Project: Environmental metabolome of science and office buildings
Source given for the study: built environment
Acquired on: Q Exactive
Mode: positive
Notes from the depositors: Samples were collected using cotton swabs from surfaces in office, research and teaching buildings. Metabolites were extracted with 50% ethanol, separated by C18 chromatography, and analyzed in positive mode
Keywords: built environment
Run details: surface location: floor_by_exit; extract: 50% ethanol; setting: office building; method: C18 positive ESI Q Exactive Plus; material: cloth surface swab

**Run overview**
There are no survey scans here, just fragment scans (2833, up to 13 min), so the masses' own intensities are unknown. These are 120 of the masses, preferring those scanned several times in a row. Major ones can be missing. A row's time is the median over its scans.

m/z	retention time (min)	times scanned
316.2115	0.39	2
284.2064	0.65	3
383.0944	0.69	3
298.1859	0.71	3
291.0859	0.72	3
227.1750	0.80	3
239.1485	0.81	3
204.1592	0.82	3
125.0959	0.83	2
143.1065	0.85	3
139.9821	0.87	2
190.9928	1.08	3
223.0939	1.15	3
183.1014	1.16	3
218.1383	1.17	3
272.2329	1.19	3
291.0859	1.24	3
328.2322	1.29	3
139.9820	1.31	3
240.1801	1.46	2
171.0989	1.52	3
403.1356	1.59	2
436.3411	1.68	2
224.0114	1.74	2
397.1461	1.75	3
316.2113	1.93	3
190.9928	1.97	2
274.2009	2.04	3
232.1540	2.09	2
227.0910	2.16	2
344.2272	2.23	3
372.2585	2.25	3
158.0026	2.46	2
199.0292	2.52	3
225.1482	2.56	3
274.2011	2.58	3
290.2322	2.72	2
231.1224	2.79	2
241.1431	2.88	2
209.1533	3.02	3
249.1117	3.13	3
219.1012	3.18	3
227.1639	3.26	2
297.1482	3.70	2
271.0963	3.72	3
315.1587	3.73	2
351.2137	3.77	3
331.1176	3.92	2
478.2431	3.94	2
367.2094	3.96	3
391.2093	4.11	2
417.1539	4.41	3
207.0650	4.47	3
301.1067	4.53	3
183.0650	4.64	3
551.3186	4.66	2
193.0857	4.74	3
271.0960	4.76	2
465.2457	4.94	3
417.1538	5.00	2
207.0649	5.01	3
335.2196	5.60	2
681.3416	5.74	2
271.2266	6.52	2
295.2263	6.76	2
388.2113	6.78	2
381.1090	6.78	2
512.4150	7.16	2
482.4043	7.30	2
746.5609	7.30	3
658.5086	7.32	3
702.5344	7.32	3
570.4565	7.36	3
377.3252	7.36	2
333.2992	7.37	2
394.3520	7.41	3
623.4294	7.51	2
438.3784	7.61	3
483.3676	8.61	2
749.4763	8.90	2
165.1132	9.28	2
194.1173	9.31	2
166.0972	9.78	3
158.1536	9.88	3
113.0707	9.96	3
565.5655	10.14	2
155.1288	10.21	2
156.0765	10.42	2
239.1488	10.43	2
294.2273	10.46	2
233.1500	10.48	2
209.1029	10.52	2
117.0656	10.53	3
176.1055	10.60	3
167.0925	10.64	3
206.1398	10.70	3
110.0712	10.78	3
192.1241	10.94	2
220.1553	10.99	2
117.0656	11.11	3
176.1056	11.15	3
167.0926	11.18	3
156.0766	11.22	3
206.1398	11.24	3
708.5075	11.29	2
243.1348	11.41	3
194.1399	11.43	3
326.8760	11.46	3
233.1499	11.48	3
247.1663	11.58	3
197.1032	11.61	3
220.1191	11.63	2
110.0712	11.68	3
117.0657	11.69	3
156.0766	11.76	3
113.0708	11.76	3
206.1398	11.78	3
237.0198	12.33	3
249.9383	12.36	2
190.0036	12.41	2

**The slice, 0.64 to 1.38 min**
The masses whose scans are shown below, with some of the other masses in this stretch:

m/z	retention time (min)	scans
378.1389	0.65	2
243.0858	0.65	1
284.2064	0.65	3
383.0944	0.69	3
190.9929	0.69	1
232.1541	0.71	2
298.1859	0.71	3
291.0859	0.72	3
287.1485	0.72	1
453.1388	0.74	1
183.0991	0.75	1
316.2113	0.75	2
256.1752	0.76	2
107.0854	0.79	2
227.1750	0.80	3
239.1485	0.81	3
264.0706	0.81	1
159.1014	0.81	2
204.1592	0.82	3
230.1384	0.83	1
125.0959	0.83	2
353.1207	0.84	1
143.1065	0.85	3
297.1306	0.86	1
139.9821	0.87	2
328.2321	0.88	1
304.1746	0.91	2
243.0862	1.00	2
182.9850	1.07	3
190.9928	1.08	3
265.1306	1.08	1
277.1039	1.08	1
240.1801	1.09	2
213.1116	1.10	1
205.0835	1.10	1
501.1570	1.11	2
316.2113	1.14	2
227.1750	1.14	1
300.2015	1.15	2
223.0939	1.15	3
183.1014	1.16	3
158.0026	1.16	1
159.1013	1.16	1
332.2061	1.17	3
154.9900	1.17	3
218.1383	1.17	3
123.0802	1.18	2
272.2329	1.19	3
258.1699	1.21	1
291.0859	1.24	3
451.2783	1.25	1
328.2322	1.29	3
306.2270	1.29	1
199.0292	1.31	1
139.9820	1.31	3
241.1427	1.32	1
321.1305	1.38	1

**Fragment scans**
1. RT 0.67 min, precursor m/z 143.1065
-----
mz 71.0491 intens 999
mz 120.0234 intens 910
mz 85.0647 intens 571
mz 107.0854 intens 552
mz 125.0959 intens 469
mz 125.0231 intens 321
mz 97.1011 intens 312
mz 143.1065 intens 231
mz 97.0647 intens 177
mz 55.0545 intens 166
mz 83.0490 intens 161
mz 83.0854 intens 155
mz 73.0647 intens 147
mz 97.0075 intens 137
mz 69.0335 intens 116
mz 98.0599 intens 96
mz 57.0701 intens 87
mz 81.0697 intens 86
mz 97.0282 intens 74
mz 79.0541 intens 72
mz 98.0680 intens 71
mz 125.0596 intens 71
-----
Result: The ion is C8H15O2+. Confidence 1.00.
Peak formulas, by exact mass:
143.1065 C8H15O2+ precursor
125.0959 C8H13O+ loss of H2O
107.0854 C8H11+ loss of 2 H2O
97.1011 C7H13+ loss of CH2O2
97.0647 C6H9O+ loss of C2H6O
85.0647 C5H9O+ loss of C3H6O
83.0854 C6H11+ loss of C2H4O2
83.0490 C5H7O+ loss of C3H8O
81.0697 C6H9+ loss of C2H6O2
79.0541 C6H7+
73.0647 C4H9O+ loss of C4H6O
71.0491 C4H7O+ loss of C4H8O
69.0335 C4H5O+ loss of C4H10O
57.0701 C4H9+ loss of C4H6O2
55.0545 C4H7+ loss of C4H8O2

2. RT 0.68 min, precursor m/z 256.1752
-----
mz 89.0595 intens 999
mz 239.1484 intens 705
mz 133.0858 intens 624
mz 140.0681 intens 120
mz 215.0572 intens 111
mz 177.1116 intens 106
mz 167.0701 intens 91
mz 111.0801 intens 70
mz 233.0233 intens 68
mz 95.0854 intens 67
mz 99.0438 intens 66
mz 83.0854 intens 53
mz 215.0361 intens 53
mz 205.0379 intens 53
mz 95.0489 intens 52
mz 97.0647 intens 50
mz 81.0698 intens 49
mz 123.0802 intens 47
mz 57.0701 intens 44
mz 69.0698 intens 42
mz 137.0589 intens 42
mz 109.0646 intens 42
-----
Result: Likely pentaethylene glycol, OCCOCCOCCOCCOCCO (C10H22O6, [M+NH4]+). Confidence 0.78.
Peak formulas, by exact mass:
239.1484 C10H23O6+ loss of NH3
177.1116 C8H17O4+ (piece *CCOCCOCCOCCO)
137.0589 C8H9O2+
133.0858 C6H13O3+ (piece *CCOCCOCCO)
123.0802 C8H11O+
111.0801 C7H11O+
109.0646 C7H9O+
99.0438 C5H7O2+
97.0647 C6H9O+
95.0854 C7H11+
95.0489 C6H7O+
89.0595 C4H9O2+ (piece *CCOCCO)
83.0854 C6H11+
81.0698 C6H9+
69.0698 C5H9+
57.0701 C4H9+
Structure candidates for C10H22O6 [M+NH4]+, most likely first:
pentaethylene glycol, OCCOCCOCCOCCOCCO (0.78)
not listed (0.22)

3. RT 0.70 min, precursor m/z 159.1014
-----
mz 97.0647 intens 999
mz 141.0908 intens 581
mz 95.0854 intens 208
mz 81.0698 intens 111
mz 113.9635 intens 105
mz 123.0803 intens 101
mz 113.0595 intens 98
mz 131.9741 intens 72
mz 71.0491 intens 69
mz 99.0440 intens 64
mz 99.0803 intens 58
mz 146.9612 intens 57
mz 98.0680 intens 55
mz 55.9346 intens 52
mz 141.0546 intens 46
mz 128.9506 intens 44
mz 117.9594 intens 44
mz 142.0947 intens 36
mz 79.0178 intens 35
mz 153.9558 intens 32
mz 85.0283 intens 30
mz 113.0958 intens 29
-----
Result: C8H15O3+; most likely C8H14O3 as [M+H]+. No structure assigned. Confidence 0.92.
Peak formulas, by exact mass:
141.0908 C8H13O2+ loss of H2O
123.0803 C8H11O+ loss of 2 H2O
113.0595 C6H9O2+ loss of C2H6O
99.0803 C6H11O+ loss of C2H4O2
99.0440 C5H7O2+ loss of C3H8O
97.0647 C6H9O+ loss of C2H6O2
95.0854 C7H11+ loss of CH2O2 + H2O
81.0698 C6H9+ loss of C2H6O3
71.0491 C4H7O+ loss of C4H8O2

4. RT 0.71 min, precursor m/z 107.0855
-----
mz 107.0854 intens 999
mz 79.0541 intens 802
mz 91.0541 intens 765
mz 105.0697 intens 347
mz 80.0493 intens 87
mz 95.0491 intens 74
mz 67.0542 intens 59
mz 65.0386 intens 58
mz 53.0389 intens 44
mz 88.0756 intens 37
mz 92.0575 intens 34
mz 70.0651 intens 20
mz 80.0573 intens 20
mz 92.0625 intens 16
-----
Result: The ion is C8H11+. Possibly formed in the source. Confidence 1.00.
Peak formulas, by exact mass:
107.0854 C8H11+ precursor
91.0541 C7H7+ loss of CH4
79.0541 C6H7+ loss of C2H4
67.0542 C5H7+ loss of C3H4
65.0386 C5H5+ loss of C3H6
53.0389 C4H5+ loss of C4H6

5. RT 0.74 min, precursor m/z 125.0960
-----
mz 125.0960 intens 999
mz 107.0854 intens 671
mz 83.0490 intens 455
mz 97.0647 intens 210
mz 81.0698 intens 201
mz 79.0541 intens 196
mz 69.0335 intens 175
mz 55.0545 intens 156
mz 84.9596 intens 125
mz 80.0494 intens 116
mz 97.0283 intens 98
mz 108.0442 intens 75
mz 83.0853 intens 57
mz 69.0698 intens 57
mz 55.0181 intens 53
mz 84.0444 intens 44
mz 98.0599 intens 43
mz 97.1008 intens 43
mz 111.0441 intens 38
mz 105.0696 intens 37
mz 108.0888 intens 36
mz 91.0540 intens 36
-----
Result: The ion is C8H13O+. Confidence 1.00.
Peak formulas, by exact mass:
125.0960 C8H13O+ precursor
107.0854 C8H11+ loss of H2O
97.1008 C7H13+ loss of CO
97.0647 C6H9O+ loss of C2H4
91.0540 C7H7+
83.0853 C6H11+ loss of C2H2O
83.0490 C5H7O+ loss of C3H6
81.0698 C6H9+ loss of C2H4O
79.0541 C6H7+ loss of C2H6O
69.0698 C5H9+ loss of C3H4O
69.0335 C4H5O+ loss of C4H8
55.0545 C4H7+ loss of C4H6O
55.0181 C3H3O+ loss of C5H10

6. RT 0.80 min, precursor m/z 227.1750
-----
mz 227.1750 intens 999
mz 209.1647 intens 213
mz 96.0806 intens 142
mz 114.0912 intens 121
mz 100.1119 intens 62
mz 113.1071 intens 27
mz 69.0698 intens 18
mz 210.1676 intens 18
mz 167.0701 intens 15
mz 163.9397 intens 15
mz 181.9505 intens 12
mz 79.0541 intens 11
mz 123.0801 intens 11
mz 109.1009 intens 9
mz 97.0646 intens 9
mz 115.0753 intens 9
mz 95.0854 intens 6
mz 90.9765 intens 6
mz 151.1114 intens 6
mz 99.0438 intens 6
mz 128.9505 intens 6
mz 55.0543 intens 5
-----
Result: The ion is C12H23N2O2+. Confidence 0.99.
Peak formulas, by exact mass:
227.1750 C12H23N2O2+ precursor
209.1647 C12H21N2O+ loss of H2O
123.0801 C8H11O+
115.0753 C6H11O2+
114.0912 C6H12NO+
113.1071 C6H13N2+
109.1009 C8H13+
100.1119 C6H14N+
97.0646 C6H9O+
96.0806 C6H10N+
79.0541 C6H7+
69.0698 C5H9+

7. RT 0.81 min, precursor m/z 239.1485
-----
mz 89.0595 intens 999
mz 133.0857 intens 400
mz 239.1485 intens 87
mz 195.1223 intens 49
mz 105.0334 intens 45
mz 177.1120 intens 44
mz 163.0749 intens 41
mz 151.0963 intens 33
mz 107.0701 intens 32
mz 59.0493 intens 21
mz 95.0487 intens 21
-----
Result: Appears at about the same time as scan 2, and together they fit one molecule, C10H22O6, as [M+NH4]+ there and [M+H]+ here. So this ion is probably C10H23O6+.
Peak formulas, by exact mass:
239.1485 C10H23O6+ precursor
195.1223 C8H19O5+ loss of C2H4O
177.1120 C8H17O4+ loss of C2H6O2
133.0857 C6H13O3+
105.0334 C7H5O+
89.0595 C4H9O2+

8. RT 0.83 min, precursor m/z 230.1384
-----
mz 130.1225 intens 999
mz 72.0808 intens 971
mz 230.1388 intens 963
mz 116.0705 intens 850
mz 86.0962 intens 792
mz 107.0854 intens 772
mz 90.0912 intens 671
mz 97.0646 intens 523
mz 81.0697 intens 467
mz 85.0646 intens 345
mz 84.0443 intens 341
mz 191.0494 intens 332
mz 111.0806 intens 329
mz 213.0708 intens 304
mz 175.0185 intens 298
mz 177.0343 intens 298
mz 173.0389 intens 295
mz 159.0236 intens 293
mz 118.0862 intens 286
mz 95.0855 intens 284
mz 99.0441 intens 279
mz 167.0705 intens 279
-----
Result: The ion is C11H20NO4+. Confidence 0.99.
Peak formulas, by exact mass:
230.1388 C11H20NO4+ precursor
167.0705 C9H11O3+
111.0806 C7H11O+
107.0854 C8H11+
99.0441 C5H7O2+
97.0646 C6H9O+
95.0855 C7H11+
85.0646 C5H9O+
81.0697 C6H9+

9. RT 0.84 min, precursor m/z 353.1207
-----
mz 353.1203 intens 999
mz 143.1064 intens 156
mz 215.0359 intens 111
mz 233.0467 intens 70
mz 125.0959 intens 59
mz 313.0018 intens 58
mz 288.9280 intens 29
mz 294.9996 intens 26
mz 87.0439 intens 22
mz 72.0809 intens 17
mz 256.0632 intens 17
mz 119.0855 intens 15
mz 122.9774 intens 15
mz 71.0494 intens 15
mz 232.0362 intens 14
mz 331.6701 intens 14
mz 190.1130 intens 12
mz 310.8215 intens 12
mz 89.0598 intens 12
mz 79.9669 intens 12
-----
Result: C15H22NaO8+; most likely C15H22O8 as [M+Na]+. No structure assigned.

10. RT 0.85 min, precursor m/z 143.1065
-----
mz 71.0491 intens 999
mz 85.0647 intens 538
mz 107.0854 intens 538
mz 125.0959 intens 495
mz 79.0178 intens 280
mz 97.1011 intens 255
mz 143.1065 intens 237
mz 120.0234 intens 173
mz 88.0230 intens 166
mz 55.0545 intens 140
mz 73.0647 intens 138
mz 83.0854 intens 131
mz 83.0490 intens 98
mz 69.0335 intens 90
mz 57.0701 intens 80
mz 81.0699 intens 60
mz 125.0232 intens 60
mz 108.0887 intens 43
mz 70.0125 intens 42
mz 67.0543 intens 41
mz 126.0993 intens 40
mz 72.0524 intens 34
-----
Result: The ion is C8H15O2+. Confidence 1.00.
Peak formulas, by exact mass:
143.1065 C8H15O2+ precursor
125.0959 C8H13O+ loss of H2O
107.0854 C8H11+ loss of 2 H2O
97.1011 C7H13+ loss of CH2O2
85.0647 C5H9O+ loss of C3H6O
83.0854 C6H11+ loss of C2H4O2
83.0490 C5H7O+ loss of C3H8O
81.0699 C6H9+ loss of C2H6O2
73.0647 C4H9O+ loss of C4H6O
71.0491 C4H7O+ loss of C4H8O
69.0335 C4H5O+ loss of C4H10O
67.0543 C5H7+ loss of C3H8O2
57.0701 C4H9+ loss of C4H6O2
55.0545 C4H7+ loss of C4H8O2

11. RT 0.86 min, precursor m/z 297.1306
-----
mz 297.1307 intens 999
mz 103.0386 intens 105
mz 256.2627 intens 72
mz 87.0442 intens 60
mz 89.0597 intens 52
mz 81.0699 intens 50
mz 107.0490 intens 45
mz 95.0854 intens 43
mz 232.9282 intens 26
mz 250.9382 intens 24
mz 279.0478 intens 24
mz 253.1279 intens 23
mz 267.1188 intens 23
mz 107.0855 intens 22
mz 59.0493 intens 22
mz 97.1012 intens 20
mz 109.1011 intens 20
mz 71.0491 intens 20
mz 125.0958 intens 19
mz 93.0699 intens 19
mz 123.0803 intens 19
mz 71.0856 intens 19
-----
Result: Ion formula probably C13H22NaO6+. The call may need more than this one scan. Confidence 0.63.
Peak formulas, by exact mass:
297.1307 C13H22NaO6+ precursor
125.0958 C8H13O+
123.0803 C8H11O+
109.1011 C8H13+
107.0855 C8H11+
107.0490 C7H7O+
103.0386 C4H7O3+
97.1012 C7H13+
95.0854 C7H11+
93.0699 C7H9+
89.0597 C4H9O2+
87.0442 C4H7O2+
81.0699 C6H9+
71.0856 C5H11+
71.0491 C4H7O+
59.0493 C3H7O+

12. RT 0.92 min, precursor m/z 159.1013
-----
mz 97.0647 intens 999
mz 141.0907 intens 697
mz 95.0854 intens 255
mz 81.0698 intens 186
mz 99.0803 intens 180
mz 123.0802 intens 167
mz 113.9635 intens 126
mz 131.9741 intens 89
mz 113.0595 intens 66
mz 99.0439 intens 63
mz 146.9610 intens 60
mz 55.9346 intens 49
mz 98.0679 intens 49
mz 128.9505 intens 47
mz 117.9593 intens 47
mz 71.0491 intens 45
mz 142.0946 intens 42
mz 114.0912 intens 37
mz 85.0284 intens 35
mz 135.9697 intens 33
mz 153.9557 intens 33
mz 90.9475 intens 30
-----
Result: C8H15O3+; most likely C8H14O3 as [M+H]+. No structure assigned. Confidence 0.93.
Peak formulas, by exact mass:
141.0907 C8H13O2+ loss of H2O
123.0802 C8H11O+ loss of 2 H2O
113.0595 C6H9O2+ loss of C2H6O
99.0803 C6H11O+ loss of C2H4O2
99.0439 C5H7O2+ loss of C3H8O
97.0647 C6H9O+ loss of C2H6O2
95.0854 C7H11+ loss of CH2O2 + H2O
81.0698 C6H9+ loss of C2H6O3
71.0491 C4H7O+ loss of C4H8O2

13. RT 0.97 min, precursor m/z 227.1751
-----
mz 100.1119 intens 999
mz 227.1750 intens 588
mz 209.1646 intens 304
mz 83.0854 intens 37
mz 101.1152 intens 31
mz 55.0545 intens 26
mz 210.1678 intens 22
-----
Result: The ion is C12H23N2O2+. Confidence 1.00.
Peak formulas, by exact mass:
227.1750 C12H23N2O2+ precursor
209.1646 C12H21N2O+ loss of H2O
100.1119 C6H14N+

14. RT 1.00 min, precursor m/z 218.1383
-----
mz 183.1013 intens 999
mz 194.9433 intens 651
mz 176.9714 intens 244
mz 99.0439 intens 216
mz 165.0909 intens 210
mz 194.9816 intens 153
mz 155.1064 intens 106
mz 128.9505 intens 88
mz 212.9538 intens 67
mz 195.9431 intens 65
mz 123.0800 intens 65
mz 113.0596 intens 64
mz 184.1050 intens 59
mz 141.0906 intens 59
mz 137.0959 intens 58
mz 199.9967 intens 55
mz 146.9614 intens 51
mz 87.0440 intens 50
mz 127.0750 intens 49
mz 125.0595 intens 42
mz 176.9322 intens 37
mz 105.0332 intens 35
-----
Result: C10H20NO4+; most likely C10H16O4 as [M+NH4]+. No structure assigned. Confidence 0.99.
Peak formulas, by exact mass:
183.1013 C10H15O3+ loss of H2O + NH3
165.0909 C10H13O2+ loss of 2 H2O + NH3
155.1064 C9H15O2+ loss of CH5NO2
141.0906 C8H13O2+ loss of C2H7NO2
137.0959 C9H13O+
127.0750 C7H11O2+ loss of C3H9NO2
125.0595 C7H9O2+
123.0800 C8H11O+
113.0596 C6H9O2+
99.0439 C5H7O2+
87.0440 C4H7O2+

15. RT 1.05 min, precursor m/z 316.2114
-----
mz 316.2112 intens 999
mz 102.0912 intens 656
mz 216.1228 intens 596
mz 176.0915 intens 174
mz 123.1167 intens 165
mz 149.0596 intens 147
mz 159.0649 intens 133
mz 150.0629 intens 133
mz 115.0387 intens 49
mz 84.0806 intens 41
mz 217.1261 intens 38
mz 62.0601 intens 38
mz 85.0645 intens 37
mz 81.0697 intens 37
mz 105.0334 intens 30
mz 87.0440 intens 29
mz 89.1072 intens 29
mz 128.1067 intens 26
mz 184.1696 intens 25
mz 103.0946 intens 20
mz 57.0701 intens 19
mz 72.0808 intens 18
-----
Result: C16H30NO5+; most likely C16H29NO5 as [M+H]+. No structure assigned. Confidence 0.98.
Peak formulas, by exact mass:
316.2112 C16H30NO5+ precursor
216.1228 C10H18NO4+
176.0915 C7H14NO4+
159.0649 C7H11O4+
149.0596 C9H9O2+
128.1067 C7H14NO+
123.1167 C9H15+
115.0387 C5H7O3+
105.0334 C7H5O+
102.0912 C5H12NO+
87.0440 C4H7O2+
85.0645 C5H9O+
84.0806 C5H10N+
81.0697 C6H9+
62.0601 C2H8NO+
Structure candidates for C16H29NO5 [M+H]+, most likely first:
COC(=O)CCC(=O)OCCN1C(C)(C)CC(O)CC1(C)C (0.49)
C=C(CC(=O)OC)OOCCN1C(C)(C)CC(O)CC1(C)C (0.06)
COC(=O)CCC(=O)OCCN1C(C)(C)CCC(O)C1(C)C (0.03)
not listed (0.42)

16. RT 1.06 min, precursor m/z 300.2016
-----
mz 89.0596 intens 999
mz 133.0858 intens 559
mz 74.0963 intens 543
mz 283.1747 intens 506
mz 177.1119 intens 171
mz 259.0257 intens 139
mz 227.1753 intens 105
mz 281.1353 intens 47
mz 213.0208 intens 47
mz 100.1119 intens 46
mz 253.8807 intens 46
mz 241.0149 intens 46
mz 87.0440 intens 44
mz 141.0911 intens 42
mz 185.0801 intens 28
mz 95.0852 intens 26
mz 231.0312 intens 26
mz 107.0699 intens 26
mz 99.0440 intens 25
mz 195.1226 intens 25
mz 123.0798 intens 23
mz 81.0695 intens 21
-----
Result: The ion is C12H30NO7+. Confidence 1.00.
Peak formulas, by exact mass:
283.1747 C12H27O7+ loss of NH3
141.0911 C8H13O2+
133.0858 C6H13O3+
89.0596 C4H9O2+
87.0440 C4H7O2+

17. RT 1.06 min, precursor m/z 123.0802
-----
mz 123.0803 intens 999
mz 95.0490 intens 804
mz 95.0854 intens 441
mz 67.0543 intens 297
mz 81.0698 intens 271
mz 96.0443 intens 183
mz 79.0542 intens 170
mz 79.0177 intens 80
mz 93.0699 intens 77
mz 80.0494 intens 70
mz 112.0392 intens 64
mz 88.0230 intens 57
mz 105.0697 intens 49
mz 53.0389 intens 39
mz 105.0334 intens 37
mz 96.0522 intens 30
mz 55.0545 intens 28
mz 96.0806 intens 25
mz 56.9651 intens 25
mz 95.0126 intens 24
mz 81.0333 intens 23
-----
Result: The ion is C8H11O+. Confidence 1.00.
Peak formulas, by exact mass:
123.0803 C8H11O+ precursor
105.0697 C8H9+ loss of H2O
95.0854 C7H11+ loss of CO
95.0490 C6H7O+ loss of C2H4
93.0699 C7H9+ loss of CH2O
81.0698 C6H9+ loss of C2H2O
79.0542 C6H7+ loss of C2H4O
79.0177 C5H3O+ loss of C3H8
67.0543 C5H7+ loss of C3H4O
53.0389 C4H5+ loss of C4H6O

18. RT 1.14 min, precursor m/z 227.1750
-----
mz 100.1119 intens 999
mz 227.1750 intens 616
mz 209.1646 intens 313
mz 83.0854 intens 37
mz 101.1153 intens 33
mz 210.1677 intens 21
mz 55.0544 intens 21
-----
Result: The ion is C12H23N2O2+. Confidence 1.00.
Peak formulas, by exact mass:
227.1750 C12H23N2O2+ precursor
209.1646 C12H21N2O+ loss of H2O
100.1119 C6H14N+

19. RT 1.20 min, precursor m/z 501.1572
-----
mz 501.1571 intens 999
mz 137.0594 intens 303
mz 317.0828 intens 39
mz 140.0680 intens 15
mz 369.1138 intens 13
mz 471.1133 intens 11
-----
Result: [M+Na]+ of C20H30O13; a weak lead is Kelampayoside A, COc1cc(OC2OC(COC3OCC(O)(CO)C3O)C(O)C(O)C2O)cc(OC)c1OC or something close to it. Confidence 0.56.
Peak formulas, by exact mass:
501.1571 C20H30NaO13+ precursor
317.0828 C11H18NaO9+
137.0594 C8H9O2+

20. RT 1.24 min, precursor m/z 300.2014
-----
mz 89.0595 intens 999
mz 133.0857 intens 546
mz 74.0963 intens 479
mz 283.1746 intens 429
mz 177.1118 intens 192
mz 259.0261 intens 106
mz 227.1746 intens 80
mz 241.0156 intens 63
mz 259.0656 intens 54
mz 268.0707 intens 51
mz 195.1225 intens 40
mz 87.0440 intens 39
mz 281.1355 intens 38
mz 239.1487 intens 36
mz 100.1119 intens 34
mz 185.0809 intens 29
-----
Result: The ion is C12H30NO7+. Confidence 1.00. Likely class: Organooxygen compounds.
Peak formulas, by exact mass:
283.1746 C12H27O7+ loss of NH3
133.0857 C6H13O3+
89.0595 C4H9O2+

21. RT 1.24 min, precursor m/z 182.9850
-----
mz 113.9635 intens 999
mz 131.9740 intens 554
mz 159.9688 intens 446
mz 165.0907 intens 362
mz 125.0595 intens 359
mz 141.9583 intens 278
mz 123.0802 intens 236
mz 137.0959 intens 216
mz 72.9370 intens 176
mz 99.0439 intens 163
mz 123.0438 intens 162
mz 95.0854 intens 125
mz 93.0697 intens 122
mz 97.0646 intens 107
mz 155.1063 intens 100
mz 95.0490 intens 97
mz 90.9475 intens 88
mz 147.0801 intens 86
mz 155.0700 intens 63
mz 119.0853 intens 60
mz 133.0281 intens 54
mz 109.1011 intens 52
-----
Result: Likely iron adduct ion: FeC5H7N2O2+. Confidence 0.93.

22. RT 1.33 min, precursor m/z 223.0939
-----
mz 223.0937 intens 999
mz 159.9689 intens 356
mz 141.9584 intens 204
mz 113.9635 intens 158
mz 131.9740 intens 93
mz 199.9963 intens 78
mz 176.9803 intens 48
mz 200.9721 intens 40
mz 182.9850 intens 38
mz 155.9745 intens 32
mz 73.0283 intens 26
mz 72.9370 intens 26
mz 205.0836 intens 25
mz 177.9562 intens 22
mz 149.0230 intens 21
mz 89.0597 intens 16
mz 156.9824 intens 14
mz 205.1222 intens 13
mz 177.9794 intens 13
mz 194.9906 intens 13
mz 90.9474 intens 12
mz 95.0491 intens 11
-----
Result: This mass peaks at the same time as that of scan 14, and together they fit one molecule, C10H16O4, as [M+NH4]+ there and [M+Na]+ here. That would make the ion C10H16NaO4+.

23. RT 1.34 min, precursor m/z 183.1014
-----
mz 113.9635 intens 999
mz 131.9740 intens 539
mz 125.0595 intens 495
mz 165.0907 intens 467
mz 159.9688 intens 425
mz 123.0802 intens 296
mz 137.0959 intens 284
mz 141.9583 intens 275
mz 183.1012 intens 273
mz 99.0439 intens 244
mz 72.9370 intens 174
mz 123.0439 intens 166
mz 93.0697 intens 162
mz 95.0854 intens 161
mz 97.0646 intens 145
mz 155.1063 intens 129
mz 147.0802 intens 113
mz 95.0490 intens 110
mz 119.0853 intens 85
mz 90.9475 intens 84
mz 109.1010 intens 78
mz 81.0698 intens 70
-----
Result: C10H15O3+; most likely C10H14O3 as [M+H]+. No structure assigned. Confidence 0.79.
Peak formulas, by exact mass:
183.1012 C10H15O3+ precursor
165.0907 C10H13O2+ loss of H2O
155.1063 C9H15O2+ loss of CO
147.0802 C10H11O+ loss of 2 H2O
137.0959 C9H13O+ loss of CH2O2
125.0595 C7H9O2+ loss of C3H6O
123.0802 C8H11O+ loss of C2H4O2
123.0439 C7H7O2+ loss of C3H8O
119.0853 C9H11+ loss of CH2O2 + H2O
109.1010 C8H13+ loss of C2H2O3
99.0439 C5H7O2+ loss of C5H8O
97.0646 C6H9O+ loss of C4H6O2
95.0854 C7H11+ loss of C3H4O3
95.0490 C6H7O+ loss of C4H8O2
93.0697 C7H9+ loss of C3H6O3
81.0698 C6H9+

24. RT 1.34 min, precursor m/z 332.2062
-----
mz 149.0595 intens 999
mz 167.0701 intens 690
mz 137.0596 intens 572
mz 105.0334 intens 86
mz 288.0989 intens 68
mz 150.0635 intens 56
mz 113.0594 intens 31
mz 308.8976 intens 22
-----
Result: Ion formula probably C16H30NO6+. A better scan would help confirm this. Confidence 0.76.
Peak formulas, by exact mass:
167.0701 C9H11O3+
149.0595 C9H9O2+
137.0596 C8H9O2+
105.0334 C7H5O+

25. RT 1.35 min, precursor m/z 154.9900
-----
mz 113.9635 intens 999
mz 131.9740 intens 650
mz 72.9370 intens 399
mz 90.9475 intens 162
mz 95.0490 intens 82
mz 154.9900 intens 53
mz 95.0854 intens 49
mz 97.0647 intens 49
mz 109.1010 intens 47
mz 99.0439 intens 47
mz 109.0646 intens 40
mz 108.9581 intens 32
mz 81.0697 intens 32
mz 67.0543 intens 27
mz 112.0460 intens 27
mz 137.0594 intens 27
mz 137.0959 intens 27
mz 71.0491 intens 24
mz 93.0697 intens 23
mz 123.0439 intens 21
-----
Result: Likely inorganic or metal-containing ion. Confidence 0.80.

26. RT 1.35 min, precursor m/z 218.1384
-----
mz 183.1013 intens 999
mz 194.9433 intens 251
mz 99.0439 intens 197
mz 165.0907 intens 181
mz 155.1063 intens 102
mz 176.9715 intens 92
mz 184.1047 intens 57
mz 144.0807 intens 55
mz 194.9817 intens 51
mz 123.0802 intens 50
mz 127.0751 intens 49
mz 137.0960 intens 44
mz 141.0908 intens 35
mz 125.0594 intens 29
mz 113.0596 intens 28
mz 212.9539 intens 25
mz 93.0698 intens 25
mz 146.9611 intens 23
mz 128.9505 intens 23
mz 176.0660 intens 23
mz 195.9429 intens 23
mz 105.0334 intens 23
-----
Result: C10H20NO4+; most likely C10H16O4 as [M+NH4]+. No structure assigned. Confidence 0.99.
Peak formulas, by exact mass:
183.1013 C10H15O3+ loss of H2O + NH3
165.0907 C10H13O2+ loss of 2 H2O + NH3
155.1063 C9H15O2+ loss of CH5NO2
137.0960 C9H13O+
127.0751 C7H11O2+ loss of C3H9NO2
123.0802 C8H11O+
99.0439 C5H7O2+

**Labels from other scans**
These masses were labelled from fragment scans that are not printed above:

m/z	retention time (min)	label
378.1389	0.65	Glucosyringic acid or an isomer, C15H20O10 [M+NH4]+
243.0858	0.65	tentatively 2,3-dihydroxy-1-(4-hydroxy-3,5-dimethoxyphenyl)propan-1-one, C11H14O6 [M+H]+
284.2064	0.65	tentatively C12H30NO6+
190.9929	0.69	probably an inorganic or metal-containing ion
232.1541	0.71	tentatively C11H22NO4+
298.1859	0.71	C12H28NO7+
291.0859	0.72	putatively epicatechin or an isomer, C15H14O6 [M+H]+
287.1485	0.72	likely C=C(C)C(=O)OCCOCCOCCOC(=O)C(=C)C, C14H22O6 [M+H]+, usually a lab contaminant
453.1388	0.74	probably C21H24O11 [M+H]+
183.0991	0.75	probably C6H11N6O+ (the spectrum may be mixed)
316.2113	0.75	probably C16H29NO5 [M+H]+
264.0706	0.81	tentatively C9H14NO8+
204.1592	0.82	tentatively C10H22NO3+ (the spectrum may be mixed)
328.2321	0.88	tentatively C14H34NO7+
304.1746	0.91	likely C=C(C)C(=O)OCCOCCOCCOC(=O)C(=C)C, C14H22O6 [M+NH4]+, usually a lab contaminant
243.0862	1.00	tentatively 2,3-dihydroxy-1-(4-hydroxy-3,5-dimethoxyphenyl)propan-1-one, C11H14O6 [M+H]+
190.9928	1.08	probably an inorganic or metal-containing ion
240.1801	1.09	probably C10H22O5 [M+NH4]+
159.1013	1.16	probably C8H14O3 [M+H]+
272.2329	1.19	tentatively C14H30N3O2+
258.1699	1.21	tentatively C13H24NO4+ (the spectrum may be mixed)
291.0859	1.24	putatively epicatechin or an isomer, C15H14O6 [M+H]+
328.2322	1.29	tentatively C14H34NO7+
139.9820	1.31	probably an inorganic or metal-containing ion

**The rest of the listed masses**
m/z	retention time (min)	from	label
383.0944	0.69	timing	probably [M+Na]+ of the molecule that gives 378.1389 (Glucosyringic acid or an isomer)
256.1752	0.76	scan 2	likely pentaethylene glycol, C10H22O6 [M+NH4]+, usually a lab contaminant
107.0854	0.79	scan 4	C8H11+
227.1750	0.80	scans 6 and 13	C12H23N2O2+
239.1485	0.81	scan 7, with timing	probably [M+H]+ of the molecule that gives 256.1752 (likely pentaethylene glycol), usually a lab contaminant
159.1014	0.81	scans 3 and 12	probably C8H14O3 [M+H]+
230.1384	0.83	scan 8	C11H20NO4+
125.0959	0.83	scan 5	C8H13O+
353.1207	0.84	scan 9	probably C15H22O8 [M+Na]+
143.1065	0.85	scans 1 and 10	C8H15O2+
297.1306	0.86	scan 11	tentatively C13H22NaO6+
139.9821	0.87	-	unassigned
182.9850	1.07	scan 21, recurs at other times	probably an iron adduct ion (perhaps background, or a peak's tail)
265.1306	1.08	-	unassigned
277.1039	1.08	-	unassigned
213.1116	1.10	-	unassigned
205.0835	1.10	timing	probably [M+Na]+ of the molecule that gives 183.1014 (C10H14O3)
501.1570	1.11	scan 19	tentatively Kelampayoside A or an isomer, C20H30O13 [M+Na]+
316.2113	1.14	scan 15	probably C16H29NO5 [M+H]+
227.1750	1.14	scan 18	C12H23N2O2+
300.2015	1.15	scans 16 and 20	C12H30NO7+
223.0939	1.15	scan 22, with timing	probably [M+Na]+ of the molecule that gives 218.1383 (C10H16O4)
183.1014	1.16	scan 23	probably C10H14O3 [M+H]+
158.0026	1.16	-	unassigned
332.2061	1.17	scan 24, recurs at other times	tentatively C16H30NO6+ (perhaps background, or a peak's tail)
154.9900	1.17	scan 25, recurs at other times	probably an inorganic or metal-containing ion (perhaps background, or a peak's tail)
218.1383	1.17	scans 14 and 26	probably C10H16O4 [M+NH4]+
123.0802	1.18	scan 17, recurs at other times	C8H11O+ (perhaps background, or a peak's tail)
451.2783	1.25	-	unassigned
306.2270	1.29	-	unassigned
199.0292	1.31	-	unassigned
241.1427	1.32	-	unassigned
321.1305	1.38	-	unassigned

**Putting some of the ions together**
- At 0.65 min, 2 masses probably come from one molecule, Glucosyringic acid or an isomer (C15H20O10): 378.1389 [M+NH4]+ and 383.0944 [M+Na]+.
- At 0.76 min, 2 masses probably come from one molecule, likely pentaethylene glycol (C10H22O6), usually a lab contaminant: 256.1752 [M+NH4]+ and 239.1485 [M+H]+.
- At 1.16 min, 2 masses probably come from one molecule, C10H14O3: 183.1014 [M+H]+ and 205.0835 [M+Na]+.
- At 1.17 min, 2 masses probably come from one molecule, C10H16O4: 218.1383 [M+NH4]+ and 223.0939 [M+Na]+.